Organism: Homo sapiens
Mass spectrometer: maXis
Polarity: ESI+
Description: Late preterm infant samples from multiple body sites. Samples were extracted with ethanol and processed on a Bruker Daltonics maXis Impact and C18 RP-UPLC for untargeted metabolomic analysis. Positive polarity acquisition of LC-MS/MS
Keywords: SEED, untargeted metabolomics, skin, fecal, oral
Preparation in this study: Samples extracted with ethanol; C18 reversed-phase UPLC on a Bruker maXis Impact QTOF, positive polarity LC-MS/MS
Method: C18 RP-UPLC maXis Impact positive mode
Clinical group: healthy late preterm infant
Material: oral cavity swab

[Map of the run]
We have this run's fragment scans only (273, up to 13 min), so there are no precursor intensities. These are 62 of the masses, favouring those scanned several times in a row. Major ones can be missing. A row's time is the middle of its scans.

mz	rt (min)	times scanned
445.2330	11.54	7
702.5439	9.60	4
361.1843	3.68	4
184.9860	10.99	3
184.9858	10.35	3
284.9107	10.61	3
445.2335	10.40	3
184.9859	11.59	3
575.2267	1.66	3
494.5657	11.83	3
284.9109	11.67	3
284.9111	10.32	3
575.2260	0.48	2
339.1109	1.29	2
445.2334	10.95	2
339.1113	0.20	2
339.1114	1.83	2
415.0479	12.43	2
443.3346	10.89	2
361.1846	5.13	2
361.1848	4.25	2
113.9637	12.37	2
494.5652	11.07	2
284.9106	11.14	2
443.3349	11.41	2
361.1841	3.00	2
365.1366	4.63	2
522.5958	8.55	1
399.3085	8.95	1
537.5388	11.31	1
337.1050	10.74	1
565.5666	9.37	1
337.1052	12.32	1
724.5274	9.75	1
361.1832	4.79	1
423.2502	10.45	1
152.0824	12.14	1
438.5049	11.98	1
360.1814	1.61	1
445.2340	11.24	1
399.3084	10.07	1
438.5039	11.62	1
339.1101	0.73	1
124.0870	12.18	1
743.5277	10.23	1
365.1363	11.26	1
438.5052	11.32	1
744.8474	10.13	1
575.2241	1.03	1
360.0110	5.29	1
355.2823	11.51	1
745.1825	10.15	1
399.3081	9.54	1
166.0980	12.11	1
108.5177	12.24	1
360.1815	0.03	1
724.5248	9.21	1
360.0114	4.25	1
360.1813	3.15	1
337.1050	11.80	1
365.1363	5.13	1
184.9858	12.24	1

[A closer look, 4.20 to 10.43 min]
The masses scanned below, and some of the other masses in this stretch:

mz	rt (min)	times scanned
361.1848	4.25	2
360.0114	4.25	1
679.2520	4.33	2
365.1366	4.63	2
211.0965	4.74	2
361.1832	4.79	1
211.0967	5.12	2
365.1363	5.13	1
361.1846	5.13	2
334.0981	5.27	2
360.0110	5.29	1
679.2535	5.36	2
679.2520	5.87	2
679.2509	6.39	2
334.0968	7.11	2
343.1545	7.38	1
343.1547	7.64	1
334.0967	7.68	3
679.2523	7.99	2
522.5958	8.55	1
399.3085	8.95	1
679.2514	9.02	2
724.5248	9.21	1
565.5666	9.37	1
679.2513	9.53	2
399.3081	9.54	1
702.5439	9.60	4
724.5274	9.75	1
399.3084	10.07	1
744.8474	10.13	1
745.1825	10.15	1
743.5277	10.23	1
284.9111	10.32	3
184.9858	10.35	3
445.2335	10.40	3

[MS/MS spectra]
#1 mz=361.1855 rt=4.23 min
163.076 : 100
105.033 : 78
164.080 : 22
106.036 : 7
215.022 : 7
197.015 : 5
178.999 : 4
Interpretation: Best ion formula, uncertain: C20H26NO5+. What was isolated is the M+1 isotope of that ion. (p = 0.75)

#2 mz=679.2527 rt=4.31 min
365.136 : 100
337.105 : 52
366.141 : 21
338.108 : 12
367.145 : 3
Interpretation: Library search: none. Tentative formulas, best first: C40H39O10+, score 0.16.

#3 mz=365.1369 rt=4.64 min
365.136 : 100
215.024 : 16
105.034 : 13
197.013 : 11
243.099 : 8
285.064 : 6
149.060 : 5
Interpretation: Best ion formula, uncertain: C20H22NaO5+. A better scan would help confirm this.

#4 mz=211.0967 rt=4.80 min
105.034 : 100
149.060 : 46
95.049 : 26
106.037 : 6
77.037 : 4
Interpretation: Tentatively 2-(2-Hydroxyethoxy)ethyl benzoate, O=C(OCCOCCO)c1ccccc1 or a related isomer (C11H14O4, [M+H]+). (p = 0.52). Class: Benzene and substituted derivatives.
Chance of each structure for C11H14O4 [M+H]+:
  2-(2-Hydroxyethoxy)ethyl benzoate, O=C(OCCOCCO)c1ccccc1 (44%)
  none of these (56%)
Peak formulas, by exact mass:
  95.049: C6H7O+
  105.034: C7H5O+
  149.060: C9H9O2+ loss of C2H6O2

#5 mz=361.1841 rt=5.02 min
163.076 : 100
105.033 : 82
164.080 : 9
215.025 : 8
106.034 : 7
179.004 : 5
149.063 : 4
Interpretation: Tentatively Di(propylene glycol) dibenzoate, CC(COCC(C)OC(=O)c1ccccc1)OC(=O)c1ccccc1 or a related isomer (C20H22O5, [M+NH4]+). (p = 0.62) Class: Benzene and substituted derivatives. What was isolated is the M+1 isotope of that ion.

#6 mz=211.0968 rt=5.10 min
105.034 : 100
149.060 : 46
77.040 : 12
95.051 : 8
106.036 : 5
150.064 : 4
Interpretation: Likely 2-(2-Hydroxyethoxy)ethyl benzoate, O=C(OCCOCCO)c1ccccc1 (C11H14O4, [M+H]+). (p = 0.75). Class: Benzene and substituted derivatives.
Chance of each structure for C11H14O4 [M+H]+:
  2-(2-Hydroxyethoxy)ethyl benzoate, O=C(OCCOCCO)c1ccccc1 (75%)
  none of these (25%)
Peak formulas, by exact mass:
  77.040: C6H5+ phenyl
  105.034: C7H5O+ benzoyl
  149.060: C9H9O2+ loss of C2H6O2

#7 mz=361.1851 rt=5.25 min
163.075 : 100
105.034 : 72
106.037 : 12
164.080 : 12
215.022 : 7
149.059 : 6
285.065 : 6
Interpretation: Tentatively Di(propylene glycol) dibenzoate, CC(COCC(C)OC(=O)c1ccccc1)OC(=O)c1ccccc1 or a related isomer (C20H22O5, [M+NH4]+). What was isolated is the M+1 isotope of that ion. (p = 0.57)

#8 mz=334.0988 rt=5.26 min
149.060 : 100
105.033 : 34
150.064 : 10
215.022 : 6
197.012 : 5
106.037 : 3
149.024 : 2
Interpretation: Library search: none. No confident formula.

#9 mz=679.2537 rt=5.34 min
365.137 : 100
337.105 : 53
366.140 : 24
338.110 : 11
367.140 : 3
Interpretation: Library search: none. Tentative formulas, best first: C40H39O10+, score 0.17.

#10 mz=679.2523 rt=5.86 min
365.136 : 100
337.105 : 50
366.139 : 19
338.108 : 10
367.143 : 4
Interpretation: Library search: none. Tentative formulas, best first: C40H39O10+, score 0.18.

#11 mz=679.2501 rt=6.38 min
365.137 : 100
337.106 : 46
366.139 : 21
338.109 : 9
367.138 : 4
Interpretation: Ion C38H40NaO10+, likely [2M+Na]+ of C19H20O5; structure open. (p = 0.85) Class: Benzene and substituted derivatives. This ion alone may not settle the call.

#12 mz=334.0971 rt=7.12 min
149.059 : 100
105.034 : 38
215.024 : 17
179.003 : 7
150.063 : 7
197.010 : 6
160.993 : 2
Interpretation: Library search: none. No confident formula.

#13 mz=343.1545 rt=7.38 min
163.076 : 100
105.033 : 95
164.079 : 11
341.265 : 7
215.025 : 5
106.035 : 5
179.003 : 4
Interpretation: Tentatively Di(propylene glycol) dibenzoate, CC(COCC(C)OC(=O)c1ccccc1)OC(=O)c1ccccc1 (C20H22O5, [M+H]+). (p = 0.61). Class: Benzene and substituted derivatives.
Chance of each structure for C20H22O5 [M+H]+:
  Di(propylene glycol) dibenzoate, CC(COCC(C)OC(=O)c1ccccc1)OC(=O)c1ccccc1 (61%)
  2-(2-benzoyloxypropoxy)propyl benzoate, CC(COC(=O)c1ccccc1)OCC(C)OC(=O)c1ccccc1 (11%)
  3-(3-benzoyloxypropoxy)propyl benzoate, O=C(OCCCOCCCOC(=O)c1ccccc1)c1ccccc1 (10%)
  2-(1-benzoyloxypropan-2-yloxy)propyl benzoate, CC(COC(=O)c1ccccc1)OC(C)COC(=O)c1ccccc1 (9%)
  none of these (9%)
Peak formulas, by exact mass:
  105.033: C7H5O+
  163.076: C10H11O2+

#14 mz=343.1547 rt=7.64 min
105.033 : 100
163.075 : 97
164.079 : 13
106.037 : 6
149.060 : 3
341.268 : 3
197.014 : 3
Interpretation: Tentatively Di(propylene glycol) dibenzoate, CC(COCC(C)OC(=O)c1ccccc1)OC(=O)c1ccccc1 (C20H22O5, [M+H]+). (p = 0.61). Class: Benzene and substituted derivatives.
Chance of each structure for C20H22O5 [M+H]+:
  Di(propylene glycol) dibenzoate, CC(COCC(C)OC(=O)c1ccccc1)OC(=O)c1ccccc1 (61%)
  2-(2-benzoyloxypropoxy)propyl benzoate, CC(COC(=O)c1ccccc1)OCC(C)OC(=O)c1ccccc1 (11%)
  3-(3-benzoyloxypropoxy)propyl benzoate, O=C(OCCCOCCCOC(=O)c1ccccc1)c1ccccc1 (10%)
  2-(1-benzoyloxypropan-2-yloxy)propyl benzoate, CC(COC(=O)c1ccccc1)OC(C)COC(=O)c1ccccc1 (9%)
  none of these (9%)
Peak formulas, by exact mass:
  105.033: C7H5O+
  163.075: C10H11O2+

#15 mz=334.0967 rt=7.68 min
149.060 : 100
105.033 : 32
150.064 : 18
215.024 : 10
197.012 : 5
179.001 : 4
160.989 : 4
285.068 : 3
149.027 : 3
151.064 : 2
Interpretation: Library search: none. No confident formula.

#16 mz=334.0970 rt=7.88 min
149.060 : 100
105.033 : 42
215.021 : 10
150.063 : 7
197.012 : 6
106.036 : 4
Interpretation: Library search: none. No confident formula.

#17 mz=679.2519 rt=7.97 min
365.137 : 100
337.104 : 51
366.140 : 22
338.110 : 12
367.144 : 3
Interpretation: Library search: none. Tentative formulas, best first: C40H39O10+, score 0.13.

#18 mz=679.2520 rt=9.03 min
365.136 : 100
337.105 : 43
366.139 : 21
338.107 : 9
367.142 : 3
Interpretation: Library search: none. Tentative formulas, best first: C40H39O10+, score 0.13.

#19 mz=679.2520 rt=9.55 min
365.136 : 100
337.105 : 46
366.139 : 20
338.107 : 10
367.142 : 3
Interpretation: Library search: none. Tentative formulas, best first: C40H39O10+, score 0.12.

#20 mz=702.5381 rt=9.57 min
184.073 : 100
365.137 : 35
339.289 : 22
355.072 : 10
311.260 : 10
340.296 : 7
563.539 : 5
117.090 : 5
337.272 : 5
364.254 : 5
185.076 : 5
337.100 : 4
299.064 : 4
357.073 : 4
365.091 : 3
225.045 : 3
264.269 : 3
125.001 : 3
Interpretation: Best ion formula, uncertain: C39H77NO7P+. (p = 0.86). Class: Glycerophospholipids.
Peak formulas, by exact mass:
  117.090: C6H13O2+
  184.073: C5H15NO4P+
  311.260: C19H35O3+
  337.272: C21H37O3+
  339.289: C21H39O3+

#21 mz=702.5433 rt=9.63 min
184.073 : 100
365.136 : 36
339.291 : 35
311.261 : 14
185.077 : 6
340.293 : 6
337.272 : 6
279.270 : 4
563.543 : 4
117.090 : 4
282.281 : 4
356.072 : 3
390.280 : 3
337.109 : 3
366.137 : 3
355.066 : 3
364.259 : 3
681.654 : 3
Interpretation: Best ion formula, uncertain: C39H77NO7P+. (p = 0.86). Class: Glycerophospholipids.
Peak formulas, by exact mass:
  184.073: C5H15NO4P+
  279.270: C19H35O+
  311.261: C19H35O3+
  337.272: C21H37O3+
  339.291: C21H39O3+

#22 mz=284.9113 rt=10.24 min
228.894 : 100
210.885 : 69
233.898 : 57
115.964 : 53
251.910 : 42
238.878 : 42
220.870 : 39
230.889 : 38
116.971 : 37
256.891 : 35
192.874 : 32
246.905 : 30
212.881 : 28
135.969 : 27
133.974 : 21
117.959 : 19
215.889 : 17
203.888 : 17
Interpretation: Likely inorganic or metal-containing ion. (p = 0.80)

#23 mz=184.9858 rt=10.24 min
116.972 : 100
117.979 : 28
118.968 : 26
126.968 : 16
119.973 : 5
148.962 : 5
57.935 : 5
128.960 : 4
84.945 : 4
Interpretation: Likely inorganic or metal-containing ion. (p = 0.80)

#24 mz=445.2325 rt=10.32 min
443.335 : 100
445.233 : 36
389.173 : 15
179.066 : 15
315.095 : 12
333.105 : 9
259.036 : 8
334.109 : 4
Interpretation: Best ion formula, uncertain: C20H39NaO7P+.

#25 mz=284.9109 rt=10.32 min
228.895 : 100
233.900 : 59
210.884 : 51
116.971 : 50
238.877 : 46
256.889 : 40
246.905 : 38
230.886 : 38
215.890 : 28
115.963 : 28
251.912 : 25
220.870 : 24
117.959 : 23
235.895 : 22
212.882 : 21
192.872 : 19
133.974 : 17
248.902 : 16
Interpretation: Likely inorganic or metal-containing ion. (p = 0.80)

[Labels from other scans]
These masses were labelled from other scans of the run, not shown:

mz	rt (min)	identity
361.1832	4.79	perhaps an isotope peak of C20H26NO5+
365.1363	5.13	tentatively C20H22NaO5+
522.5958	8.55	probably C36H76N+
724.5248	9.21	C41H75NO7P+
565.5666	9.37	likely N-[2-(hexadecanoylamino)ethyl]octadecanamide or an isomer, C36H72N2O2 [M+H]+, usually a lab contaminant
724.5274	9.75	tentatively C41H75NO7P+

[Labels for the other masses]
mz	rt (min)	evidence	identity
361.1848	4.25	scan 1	perhaps an isotope peak of C20H26NO5+
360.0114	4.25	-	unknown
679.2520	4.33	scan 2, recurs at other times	unknown (perhaps background, or a peak's tail)
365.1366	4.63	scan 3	tentatively C20H22NaO5+
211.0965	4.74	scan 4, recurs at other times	tentatively 2-(2-Hydroxyethoxy)ethyl benzoate or an isomer, C11H14O4 [M+H]+, usually a lab contaminant (perhaps background, or a peak's tail)
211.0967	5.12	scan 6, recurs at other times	likely 2-(2-Hydroxyethoxy)ethyl benzoate, C11H14O4 [M+H]+, usually a lab contaminant (perhaps background, or a peak's tail)
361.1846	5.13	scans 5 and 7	perhaps an isotope peak of C20H26NO5+
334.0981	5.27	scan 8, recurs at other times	unknown (perhaps background, or a peak's tail)
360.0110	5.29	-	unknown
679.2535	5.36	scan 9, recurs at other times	unknown (perhaps background, or a peak's tail)
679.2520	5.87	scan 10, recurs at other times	unknown (perhaps background, or a peak's tail)
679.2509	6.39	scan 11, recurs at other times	probably C19H20O5 [2M+Na]+ (perhaps background, or a peak's tail)
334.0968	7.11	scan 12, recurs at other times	unknown (perhaps background, or a peak's tail)
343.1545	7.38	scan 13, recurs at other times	tentatively Di(propylene glycol) dibenzoate, C20H22O5 [M+H]+, usually a lab contaminant (perhaps background, or a peak's tail)
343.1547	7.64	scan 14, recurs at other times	tentatively Di(propylene glycol) dibenzoate, C20H22O5 [M+H]+, usually a lab contaminant (perhaps background, or a peak's tail)
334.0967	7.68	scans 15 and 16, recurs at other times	unknown (perhaps background, or a peak's tail)
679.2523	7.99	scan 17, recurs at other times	unknown (perhaps background, or a peak's tail)
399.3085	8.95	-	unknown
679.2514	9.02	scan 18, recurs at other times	unknown (perhaps background, or a peak's tail)
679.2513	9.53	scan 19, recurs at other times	unknown (perhaps background, or a peak's tail)
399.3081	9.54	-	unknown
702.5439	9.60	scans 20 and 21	tentatively C39H77NO7P+
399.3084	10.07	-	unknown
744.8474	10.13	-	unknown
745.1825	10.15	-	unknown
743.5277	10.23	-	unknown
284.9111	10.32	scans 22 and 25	probably an inorganic or metal-containing ion
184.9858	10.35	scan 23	probably an inorganic or metal-containing ion
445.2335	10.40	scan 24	tentatively C20H39NaO7P+